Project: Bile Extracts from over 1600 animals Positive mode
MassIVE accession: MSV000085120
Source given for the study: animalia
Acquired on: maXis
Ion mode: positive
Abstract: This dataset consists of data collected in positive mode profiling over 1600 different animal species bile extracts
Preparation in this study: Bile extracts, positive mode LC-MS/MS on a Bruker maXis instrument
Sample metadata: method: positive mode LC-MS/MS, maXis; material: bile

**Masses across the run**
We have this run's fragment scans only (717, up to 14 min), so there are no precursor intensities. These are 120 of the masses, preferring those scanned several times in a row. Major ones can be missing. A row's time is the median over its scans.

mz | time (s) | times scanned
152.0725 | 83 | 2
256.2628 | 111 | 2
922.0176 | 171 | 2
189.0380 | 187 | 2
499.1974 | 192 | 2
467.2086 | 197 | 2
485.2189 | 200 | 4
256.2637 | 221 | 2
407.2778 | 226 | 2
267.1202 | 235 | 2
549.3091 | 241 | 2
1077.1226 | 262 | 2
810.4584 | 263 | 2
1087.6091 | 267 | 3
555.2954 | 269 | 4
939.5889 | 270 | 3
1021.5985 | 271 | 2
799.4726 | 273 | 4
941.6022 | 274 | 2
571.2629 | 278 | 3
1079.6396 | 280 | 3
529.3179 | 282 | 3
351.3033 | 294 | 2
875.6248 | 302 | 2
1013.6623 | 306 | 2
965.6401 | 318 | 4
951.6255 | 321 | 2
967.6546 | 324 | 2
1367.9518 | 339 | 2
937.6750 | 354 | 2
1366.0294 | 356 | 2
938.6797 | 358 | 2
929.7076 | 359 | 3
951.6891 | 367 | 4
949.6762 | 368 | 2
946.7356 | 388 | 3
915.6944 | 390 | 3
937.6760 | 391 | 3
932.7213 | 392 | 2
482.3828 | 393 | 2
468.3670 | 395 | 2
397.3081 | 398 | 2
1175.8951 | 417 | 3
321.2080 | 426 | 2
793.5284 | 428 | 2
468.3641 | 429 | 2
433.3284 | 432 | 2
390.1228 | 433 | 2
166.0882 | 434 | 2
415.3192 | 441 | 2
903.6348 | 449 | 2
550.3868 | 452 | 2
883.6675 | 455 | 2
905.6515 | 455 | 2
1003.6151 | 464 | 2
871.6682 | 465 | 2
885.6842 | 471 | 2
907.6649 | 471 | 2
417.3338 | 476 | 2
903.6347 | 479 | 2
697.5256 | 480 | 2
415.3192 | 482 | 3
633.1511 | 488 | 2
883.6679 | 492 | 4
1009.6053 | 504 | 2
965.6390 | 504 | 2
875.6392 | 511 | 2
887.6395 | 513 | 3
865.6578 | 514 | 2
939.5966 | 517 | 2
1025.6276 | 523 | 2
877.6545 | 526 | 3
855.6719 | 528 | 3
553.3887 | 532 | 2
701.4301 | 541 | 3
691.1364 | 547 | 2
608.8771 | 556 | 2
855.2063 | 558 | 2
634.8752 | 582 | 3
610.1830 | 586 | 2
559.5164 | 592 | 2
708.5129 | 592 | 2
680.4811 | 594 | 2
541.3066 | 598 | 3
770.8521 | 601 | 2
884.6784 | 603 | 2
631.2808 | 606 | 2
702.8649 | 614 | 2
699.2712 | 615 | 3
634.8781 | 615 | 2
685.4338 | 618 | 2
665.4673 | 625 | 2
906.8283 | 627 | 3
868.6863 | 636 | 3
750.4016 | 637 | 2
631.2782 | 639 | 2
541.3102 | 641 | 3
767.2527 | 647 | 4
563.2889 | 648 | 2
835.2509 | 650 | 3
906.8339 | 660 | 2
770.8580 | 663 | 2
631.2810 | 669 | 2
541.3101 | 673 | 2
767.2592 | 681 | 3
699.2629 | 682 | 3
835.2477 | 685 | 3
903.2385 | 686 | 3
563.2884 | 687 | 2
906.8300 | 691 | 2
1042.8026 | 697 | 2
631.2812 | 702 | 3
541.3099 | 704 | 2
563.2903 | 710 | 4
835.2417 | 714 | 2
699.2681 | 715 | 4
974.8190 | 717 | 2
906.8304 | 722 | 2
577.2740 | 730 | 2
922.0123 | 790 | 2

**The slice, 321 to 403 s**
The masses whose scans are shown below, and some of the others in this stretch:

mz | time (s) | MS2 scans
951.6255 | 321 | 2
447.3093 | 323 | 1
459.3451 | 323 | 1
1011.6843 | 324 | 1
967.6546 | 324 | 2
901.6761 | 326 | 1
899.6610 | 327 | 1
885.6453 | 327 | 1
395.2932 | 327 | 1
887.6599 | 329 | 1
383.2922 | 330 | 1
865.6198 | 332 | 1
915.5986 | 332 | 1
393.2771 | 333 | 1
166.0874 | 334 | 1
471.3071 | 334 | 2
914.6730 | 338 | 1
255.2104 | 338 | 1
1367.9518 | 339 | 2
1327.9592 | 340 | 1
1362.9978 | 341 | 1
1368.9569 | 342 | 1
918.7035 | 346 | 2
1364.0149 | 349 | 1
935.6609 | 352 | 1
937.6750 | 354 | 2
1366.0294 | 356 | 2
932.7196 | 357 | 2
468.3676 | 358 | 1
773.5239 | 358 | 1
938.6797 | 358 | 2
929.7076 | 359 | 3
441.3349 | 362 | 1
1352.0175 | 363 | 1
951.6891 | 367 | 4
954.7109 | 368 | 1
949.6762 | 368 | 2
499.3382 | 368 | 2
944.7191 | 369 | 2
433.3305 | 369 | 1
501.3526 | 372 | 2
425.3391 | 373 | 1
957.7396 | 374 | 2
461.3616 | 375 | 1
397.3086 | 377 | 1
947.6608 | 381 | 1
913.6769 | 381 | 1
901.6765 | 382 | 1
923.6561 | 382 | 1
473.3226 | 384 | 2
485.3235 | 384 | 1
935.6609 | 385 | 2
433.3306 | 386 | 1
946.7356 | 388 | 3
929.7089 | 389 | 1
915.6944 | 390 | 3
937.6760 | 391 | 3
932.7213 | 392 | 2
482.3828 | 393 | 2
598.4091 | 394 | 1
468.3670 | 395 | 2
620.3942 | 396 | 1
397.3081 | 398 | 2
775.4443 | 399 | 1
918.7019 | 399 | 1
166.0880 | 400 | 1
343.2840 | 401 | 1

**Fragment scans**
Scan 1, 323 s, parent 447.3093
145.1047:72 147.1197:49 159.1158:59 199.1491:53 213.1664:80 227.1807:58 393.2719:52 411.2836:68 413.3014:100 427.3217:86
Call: Best ion formula, uncertain: C27H43O5+.

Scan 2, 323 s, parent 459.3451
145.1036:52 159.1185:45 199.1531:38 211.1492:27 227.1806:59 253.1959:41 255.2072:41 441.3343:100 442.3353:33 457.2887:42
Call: Composition C29H47O4+; not identified further. (p = 0.99). Class: Steroids and steroid derivatives.
Peak assignments:
- 159.1185: C12H15+
- 211.1492: C16H19+
- 227.1806: C17H23+
- 253.1959: C19H25+
- 441.3343: C29H45O3+ (loss of H2O)

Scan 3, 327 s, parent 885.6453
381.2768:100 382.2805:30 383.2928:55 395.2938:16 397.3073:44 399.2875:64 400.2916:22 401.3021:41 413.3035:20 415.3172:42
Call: Best ion formula, uncertain: C52H89N2O9+. This ion alone may not settle the call. (p = 0.51).
Peak assignments:
- 397.3073: C22H41N2O4+
- 401.3021: C21H41N2O5+
- 415.3172: C22H43N2O5+

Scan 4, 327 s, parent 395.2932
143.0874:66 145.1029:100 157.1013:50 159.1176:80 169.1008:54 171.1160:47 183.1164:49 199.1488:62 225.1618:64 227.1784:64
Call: Composition C27H39O2+; not identified further. (p = 0.97). Class: Steroids and steroid derivatives. A better scan would help confirm this.
Peak assignments:
- 143.0874: C11H11+
- 145.1029: C11H13+
- 157.1013: C12H13+
- 159.1176: C12H15+
- 169.1008: C13H13+
- 171.1160: C13H15+
- 183.1164: C14H15+
- 199.1488: C15H19+
- 227.1784: C17H23+

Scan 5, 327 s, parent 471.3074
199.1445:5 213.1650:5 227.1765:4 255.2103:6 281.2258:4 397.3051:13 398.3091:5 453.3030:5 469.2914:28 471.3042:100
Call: Precursor loses H2O to 453.3030.

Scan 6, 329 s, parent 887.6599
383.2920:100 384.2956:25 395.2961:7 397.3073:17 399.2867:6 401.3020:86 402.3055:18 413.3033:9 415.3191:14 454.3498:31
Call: Best ion formula, uncertain: C52H88N4NaO6+. This ion alone may not settle the call. (p = 0.55)

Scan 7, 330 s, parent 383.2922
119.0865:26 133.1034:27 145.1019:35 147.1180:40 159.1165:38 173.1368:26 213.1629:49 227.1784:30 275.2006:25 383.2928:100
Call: Best ion formula, uncertain: C26H39O2+. This ion alone may not settle the call. (p = 0.80).
Peak assignments:
- 119.0865: C9H11+
- 145.1019: C11H13+
- 147.1180: C11H15+
- 159.1165: C12H15+
- 213.1629: C16H21+
- 227.1784: C17H23+
- 275.2006: C18H27O2+
- 383.2928: C26H39O2+ precursor

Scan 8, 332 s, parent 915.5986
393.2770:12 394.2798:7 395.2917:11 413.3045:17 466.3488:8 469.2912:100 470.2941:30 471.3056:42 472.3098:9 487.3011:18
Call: Best ion formula, uncertain: C54H84NaO10+. This ion alone may not settle the call. (p = 0.62).
Peak assignments:
- 395.2917: C25H40NaO2+

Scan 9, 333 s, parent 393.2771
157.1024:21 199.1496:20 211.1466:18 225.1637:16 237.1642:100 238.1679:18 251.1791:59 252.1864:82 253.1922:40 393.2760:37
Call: Best ion formula, uncertain: C27H37O2+. May be an in-source fragment. (p = 0.72).
Peak assignments:
- 157.1024: C12H13+
- 199.1496: C15H19+
- 225.1637: C17H21+
- 237.1642: C18H21+
- 251.1791: C19H23+
- 393.2760: C27H37O2+ precursor

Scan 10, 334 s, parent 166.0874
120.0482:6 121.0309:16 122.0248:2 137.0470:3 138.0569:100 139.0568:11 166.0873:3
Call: Precursor loses C2H4 to 138.0569, C2H7N to 121.0309. Candidate ion formulas, none certain: C9H12NO2+, score 0.25.

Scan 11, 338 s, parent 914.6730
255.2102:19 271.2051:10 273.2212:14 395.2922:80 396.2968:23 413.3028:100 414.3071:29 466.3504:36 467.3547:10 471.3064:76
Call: C54H92NO10+; most likely C27H44O5 as [2M+NH4]+. No structure assigned. This ion alone may not settle the call. (p = 0.83).
Peak assignments:
- 255.2102: C19H27+
- 271.2051: C19H27O+
- 273.2212: C19H29O+
- 395.2922: C27H39O2+
- 413.3028: C27H41O3+
- 471.3064: C36H39+

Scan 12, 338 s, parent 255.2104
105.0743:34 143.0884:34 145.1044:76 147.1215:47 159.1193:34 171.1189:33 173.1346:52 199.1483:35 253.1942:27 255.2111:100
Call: Best ion formula, uncertain: C19H27+. May be an in-source fragment.

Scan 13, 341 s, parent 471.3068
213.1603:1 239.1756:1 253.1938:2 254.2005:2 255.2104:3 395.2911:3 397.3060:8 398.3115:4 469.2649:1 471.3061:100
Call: Appears at about the same time as scan 11, and together they fit one molecule, C27H44O5, as [2M+NH4]+ there and [M+Na]+ here. So this ion is probably C27H44NaO5+.
Peak assignments:
- 395.2911: C25H40NaO2+ (loss of C2H4O3)
- 397.3060: C25H42NaO2+ (loss of C2H2O3)
- 471.3061: C27H44NaO5+ precursor

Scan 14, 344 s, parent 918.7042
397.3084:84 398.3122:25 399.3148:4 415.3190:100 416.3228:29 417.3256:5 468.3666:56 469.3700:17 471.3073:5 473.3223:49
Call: Best ion formula, uncertain: C54H96NO10+. This ion alone may not settle the call. (p = 0.72).
Peak assignments:
- 397.3084: C27H41O2+
- 415.3190: C27H43O3+
- 471.3073: C36H39+
- 473.3223: C36H41+

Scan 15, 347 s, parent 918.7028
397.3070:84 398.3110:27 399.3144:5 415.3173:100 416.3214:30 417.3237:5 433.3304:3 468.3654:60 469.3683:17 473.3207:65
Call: Best ion formula, uncertain: C54H96NO10+. This ion alone may not settle the call.

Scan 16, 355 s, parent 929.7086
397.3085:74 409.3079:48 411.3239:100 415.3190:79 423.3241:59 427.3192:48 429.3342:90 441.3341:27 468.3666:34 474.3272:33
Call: C56H97O10+; most likely C28H48O5 as [2M+H]+. No structure assigned. This ion alone may not settle the call. (p = 0.79).
Peak assignments:
- 397.3085: C27H41O2+
- 409.3079: C28H41O2+
- 411.3239: C28H43O2+
- 415.3190: C27H43O3+
- 423.3241: C29H43O2+
- 427.3192: C28H43O3+
- 429.3342: C28H45O3+
- 441.3341: C29H45O3+

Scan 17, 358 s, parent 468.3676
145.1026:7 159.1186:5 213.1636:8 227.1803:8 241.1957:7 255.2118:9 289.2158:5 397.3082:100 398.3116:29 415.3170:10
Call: Tentative: trihydroxycholestanoic acid (C27H46O5, [M+NH4]+), CC(CCCC(C)C1CCC2C3C(O)CC4CC(O)CCC4(C)C3CC(O)C12C)C(=O)O, or a close isomer.
Peak assignments:
- 145.1026: C11H13+
- 159.1186: C12H15+
- 213.1636: C16H21+
- 227.1803: C17H23+
- 241.1957: C18H25+
- 255.2118: C19H27+
- 397.3082: C27H41O2+

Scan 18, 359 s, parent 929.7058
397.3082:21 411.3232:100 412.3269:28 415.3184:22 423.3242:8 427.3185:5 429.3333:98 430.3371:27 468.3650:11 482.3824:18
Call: Best ion formula, uncertain: C56H97O10+.

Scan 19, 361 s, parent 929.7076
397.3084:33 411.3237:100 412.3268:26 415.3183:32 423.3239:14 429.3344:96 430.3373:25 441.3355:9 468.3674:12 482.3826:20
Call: Best ion formula, uncertain: C56H97O10+. (p = 0.75).
Candidates for C28H48O5 [2M+H]+, with the chance of each:
- COC(=O)C(C)CCCC(C)C1CCC2C3C(O)CC4CC(O)CCC4(C)C3CC(O)C12C 14%
- other 86%
Peak assignments:
- 397.3084: C27H41O2+
- 411.3237: C28H43O2+
- 415.3183: C27H43O3+
- 423.3239: C29H43O2+
- 429.3344: C28H45O3+
- 441.3355: C29H45O3+

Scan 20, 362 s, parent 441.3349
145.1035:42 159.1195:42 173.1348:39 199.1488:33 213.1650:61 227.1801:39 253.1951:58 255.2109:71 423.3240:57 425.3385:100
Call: Best ion formula, uncertain: C29H45O3+. (p = 0.67).
Peak assignments:
- 173.1348: C13H17+
- 199.1488: C15H19+
- 213.1650: C16H21+
- 227.1801: C17H23+
- 253.1951: C19H25+
- 255.2109: C19H27+
- 423.3240: C29H43O2+ (loss of H2O)

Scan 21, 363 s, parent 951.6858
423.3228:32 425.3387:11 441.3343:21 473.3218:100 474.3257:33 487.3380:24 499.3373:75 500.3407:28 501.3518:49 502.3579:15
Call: Best ion formula, uncertain: C56H96NaO10+. This ion alone may not settle the call. (p = 0.73).
Peak assignments:
- 423.3228: C27H44NaO2+

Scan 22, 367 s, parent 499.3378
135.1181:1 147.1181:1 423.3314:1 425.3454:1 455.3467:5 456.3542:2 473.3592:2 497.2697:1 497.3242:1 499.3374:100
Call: Best ion formula, uncertain: C29H48NaO5+. A better scan would help confirm this. (p = 0.83).
Peak assignments:
- 135.1181: C10H15+
- 147.1181: C11H15+
- 423.3314: C29H43O2+
- 425.3454: C29H45O2+
- 455.3467: C28H48NaO3+ (loss of CO2)
- 499.3374: C29H48NaO5+ precursor

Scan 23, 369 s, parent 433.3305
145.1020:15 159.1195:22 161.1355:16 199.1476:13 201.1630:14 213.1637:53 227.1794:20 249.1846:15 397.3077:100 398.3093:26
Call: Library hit: trihydroxycholestanoic acid; C27H46O5; [M+H-H2O]+; CC(CCCC(C)C1CCC2C3C(O)CC4CC(O)CCC4(C)C3CC(O)C12C)C(=O)O.
Peak assignments:
- 145.1020: C11H13+
- 199.1476: C15H19+
- 201.1630: C15H21+
- 213.1637: C16H21+
- 227.1794: C17H23+
- 249.1846: C16H25O2+
- 397.3077: C27H41O2+ (loss of 2 H2O)

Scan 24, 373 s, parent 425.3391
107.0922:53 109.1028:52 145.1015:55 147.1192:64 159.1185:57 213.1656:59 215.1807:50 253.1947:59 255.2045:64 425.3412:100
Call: Best ion formula, uncertain: C29H45O2+. A better scan would help confirm this.

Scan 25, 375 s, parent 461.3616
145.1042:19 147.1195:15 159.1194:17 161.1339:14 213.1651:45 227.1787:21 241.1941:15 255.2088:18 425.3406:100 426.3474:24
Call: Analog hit: trihydroxycholestanoic acid | CC(CCCC(C)C1CCC2C3C(O)CC4CC(O)CCC4(C)C3CC(O)C12C)C(=O)O | [M+H-H2O]+ | delta +28.0313 | +C2H4. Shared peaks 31, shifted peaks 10. That gives C29H49O4+.
Peak assignments:
- 161.1339: C12H17+
- 213.1651: C16H21+
- 227.1787: C17H23+
- 241.1941: C18H25+
- 425.3406: C29H45O2+ (loss of 2 H2O)

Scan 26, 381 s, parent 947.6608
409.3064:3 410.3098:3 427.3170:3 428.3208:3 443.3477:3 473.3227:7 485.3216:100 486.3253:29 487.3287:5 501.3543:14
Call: Composition C56H92NaO10+; not identified further. (p = 1.00) Class: Steroids and steroid derivatives.

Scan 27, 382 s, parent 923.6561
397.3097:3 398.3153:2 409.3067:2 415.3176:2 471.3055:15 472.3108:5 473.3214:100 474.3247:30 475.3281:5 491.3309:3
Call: Composition C54H92NaO10+; not identified further. (p = 1.00)

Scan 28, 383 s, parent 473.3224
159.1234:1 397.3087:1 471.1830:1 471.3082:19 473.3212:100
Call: Best ion formula, uncertain: C27H46NaO5+.

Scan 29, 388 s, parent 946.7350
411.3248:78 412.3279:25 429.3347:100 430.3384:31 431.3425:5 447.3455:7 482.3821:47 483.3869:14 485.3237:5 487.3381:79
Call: Best ion formula, uncertain: C56H100NO10+. This ion alone may not settle the call. (p = 0.70).
Peak assignments:
- 411.3248: C28H43O2+
- 429.3347: C28H45O3+
- 447.3455: C28H47O4+
- 487.3381: C37H43+

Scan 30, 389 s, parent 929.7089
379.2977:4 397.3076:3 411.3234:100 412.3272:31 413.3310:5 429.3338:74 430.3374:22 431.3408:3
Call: Best ion formula, uncertain: C56H97O10+. (p = 0.75).
Candidates for C28H48O5 [2M+H]+, with the chance of each:
- COC(=O)C(C)CCCC(C)C1CCC2C3C(O)CC4CC(O)CCC4(C)C3CC(O)C12C 14%
- other 86%
Peak assignments:
- 379.2977: C27H39O+
- 411.3234: C28H43O2+
- 429.3338: C28H45O3+

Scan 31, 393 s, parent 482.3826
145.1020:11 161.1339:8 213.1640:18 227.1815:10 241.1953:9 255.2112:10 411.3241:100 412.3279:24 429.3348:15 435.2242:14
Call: Composition C28H52NO5+; not identified further. (p = 0.98).
Peak assignments:
- 145.1020: C11H13+
- 161.1339: C12H17+
- 213.1640: C16H21+
- 227.1815: C17H23+
- 241.1953: C18H25+
- 255.2112: C19H27+
- 411.3241: C28H43O2+
- 429.3348: C28H45O3+ (loss of 2 H2O + NH3)

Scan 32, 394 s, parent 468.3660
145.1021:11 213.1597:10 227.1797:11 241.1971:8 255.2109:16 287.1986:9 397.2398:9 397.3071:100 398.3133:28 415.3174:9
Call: Composition C27H50NO5+; not identified further.

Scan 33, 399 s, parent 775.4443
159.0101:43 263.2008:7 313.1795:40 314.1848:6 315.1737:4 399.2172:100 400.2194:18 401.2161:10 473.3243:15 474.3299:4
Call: Best ion formula, uncertain: C38H72NaO10S2+. This ion alone may not settle the call. (p = 0.60)

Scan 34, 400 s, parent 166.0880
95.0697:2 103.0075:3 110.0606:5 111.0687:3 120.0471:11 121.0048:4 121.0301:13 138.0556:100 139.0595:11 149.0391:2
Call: Precursor loses C2H7N to 121.0301, C2H6O to 120.0471.

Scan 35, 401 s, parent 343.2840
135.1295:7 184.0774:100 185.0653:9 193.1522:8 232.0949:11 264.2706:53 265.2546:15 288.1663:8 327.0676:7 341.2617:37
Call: Best ion formula, uncertain: C20H39O4+. A better scan would help confirm this. Much of the strong signal is not assigned to this ion.

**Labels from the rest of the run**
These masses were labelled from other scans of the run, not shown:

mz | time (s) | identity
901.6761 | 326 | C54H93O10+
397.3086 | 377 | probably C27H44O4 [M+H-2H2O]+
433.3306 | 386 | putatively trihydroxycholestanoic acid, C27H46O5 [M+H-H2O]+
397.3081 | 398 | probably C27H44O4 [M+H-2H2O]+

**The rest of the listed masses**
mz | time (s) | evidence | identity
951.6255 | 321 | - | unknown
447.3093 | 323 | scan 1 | tentatively C27H43O5+
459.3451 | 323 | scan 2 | C29H47O4+
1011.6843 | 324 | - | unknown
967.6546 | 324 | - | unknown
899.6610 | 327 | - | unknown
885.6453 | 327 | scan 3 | tentatively C52H89N2O9+
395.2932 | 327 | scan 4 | probably C27H39O2+
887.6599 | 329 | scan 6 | tentatively C52H88N4NaO6+
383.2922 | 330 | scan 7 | tentatively C26H39O2+
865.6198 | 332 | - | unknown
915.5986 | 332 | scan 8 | tentatively C54H84NaO10+
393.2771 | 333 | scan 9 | tentatively C27H37O2+
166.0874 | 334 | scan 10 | unknown
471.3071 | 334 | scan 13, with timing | probably [M+Na]+ of the molecule that gives 914.6730 (C27H44O5)
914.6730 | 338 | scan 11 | probably C27H44O5 [2M+NH4]+
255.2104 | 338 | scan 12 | tentatively C19H27+
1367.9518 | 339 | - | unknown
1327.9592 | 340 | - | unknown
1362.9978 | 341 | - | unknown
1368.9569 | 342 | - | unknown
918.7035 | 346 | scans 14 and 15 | tentatively C54H96NO10+
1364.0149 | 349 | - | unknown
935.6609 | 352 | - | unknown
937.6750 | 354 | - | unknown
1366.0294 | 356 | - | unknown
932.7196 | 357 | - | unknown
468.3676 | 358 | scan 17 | tentatively trihydroxycholestanoic acid or an isomer, C27H46O5 [M+NH4]+
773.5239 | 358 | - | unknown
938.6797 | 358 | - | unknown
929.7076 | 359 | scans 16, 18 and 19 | probably C28H48O5 [2M+H]+
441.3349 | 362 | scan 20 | tentatively C29H45O3+
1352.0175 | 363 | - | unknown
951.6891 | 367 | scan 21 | tentatively C56H96NaO10+
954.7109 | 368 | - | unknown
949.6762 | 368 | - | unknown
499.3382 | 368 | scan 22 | tentatively C29H48NaO5+
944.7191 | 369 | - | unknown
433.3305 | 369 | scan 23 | putatively trihydroxycholestanoic acid, C27H46O5 [M+H-H2O]+
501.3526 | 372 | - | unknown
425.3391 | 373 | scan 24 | tentatively C29H45O2+
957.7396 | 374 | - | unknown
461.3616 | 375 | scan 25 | C29H49O4+
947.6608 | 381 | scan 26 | C56H92NaO10+
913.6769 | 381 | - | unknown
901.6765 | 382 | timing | probably [2M+H]+ of the molecule that gives 433.3306 (putatively trihydroxycholestanoic acid)
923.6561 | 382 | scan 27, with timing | probably [2M+Na]+ of the molecule that gives 433.3306 (putatively trihydroxycholestanoic acid)
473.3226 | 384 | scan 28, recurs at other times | tentatively C27H46NaO5+ (perhaps background, or a peak's tail)
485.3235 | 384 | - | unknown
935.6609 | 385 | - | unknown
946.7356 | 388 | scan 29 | tentatively C56H100NO10+
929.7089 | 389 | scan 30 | tentatively C56H97O10+
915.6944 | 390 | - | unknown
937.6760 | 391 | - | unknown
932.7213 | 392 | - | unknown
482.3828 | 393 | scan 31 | C28H52NO5+
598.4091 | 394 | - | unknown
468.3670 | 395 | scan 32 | probably C27H50NO5+
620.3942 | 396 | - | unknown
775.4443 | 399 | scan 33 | tentatively C38H72NaO10S2+
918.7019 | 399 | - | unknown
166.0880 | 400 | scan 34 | unknown
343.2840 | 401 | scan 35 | tentatively C20H39O4+ (the spectrum may be mixed)

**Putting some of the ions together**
- At 338 s, 2 masses probably come from one molecule, C27H44O5: 914.6730 [2M+NH4]+ and 471.3071 [M+Na]+.
- At 386 s, 3 masses probably come from one molecule, putatively trihydroxycholestanoic acid (C27H46O5): 433.3306 [M+H-H2O]+, 901.6765 [2M+H]+ and 923.6561 [2M+Na]+.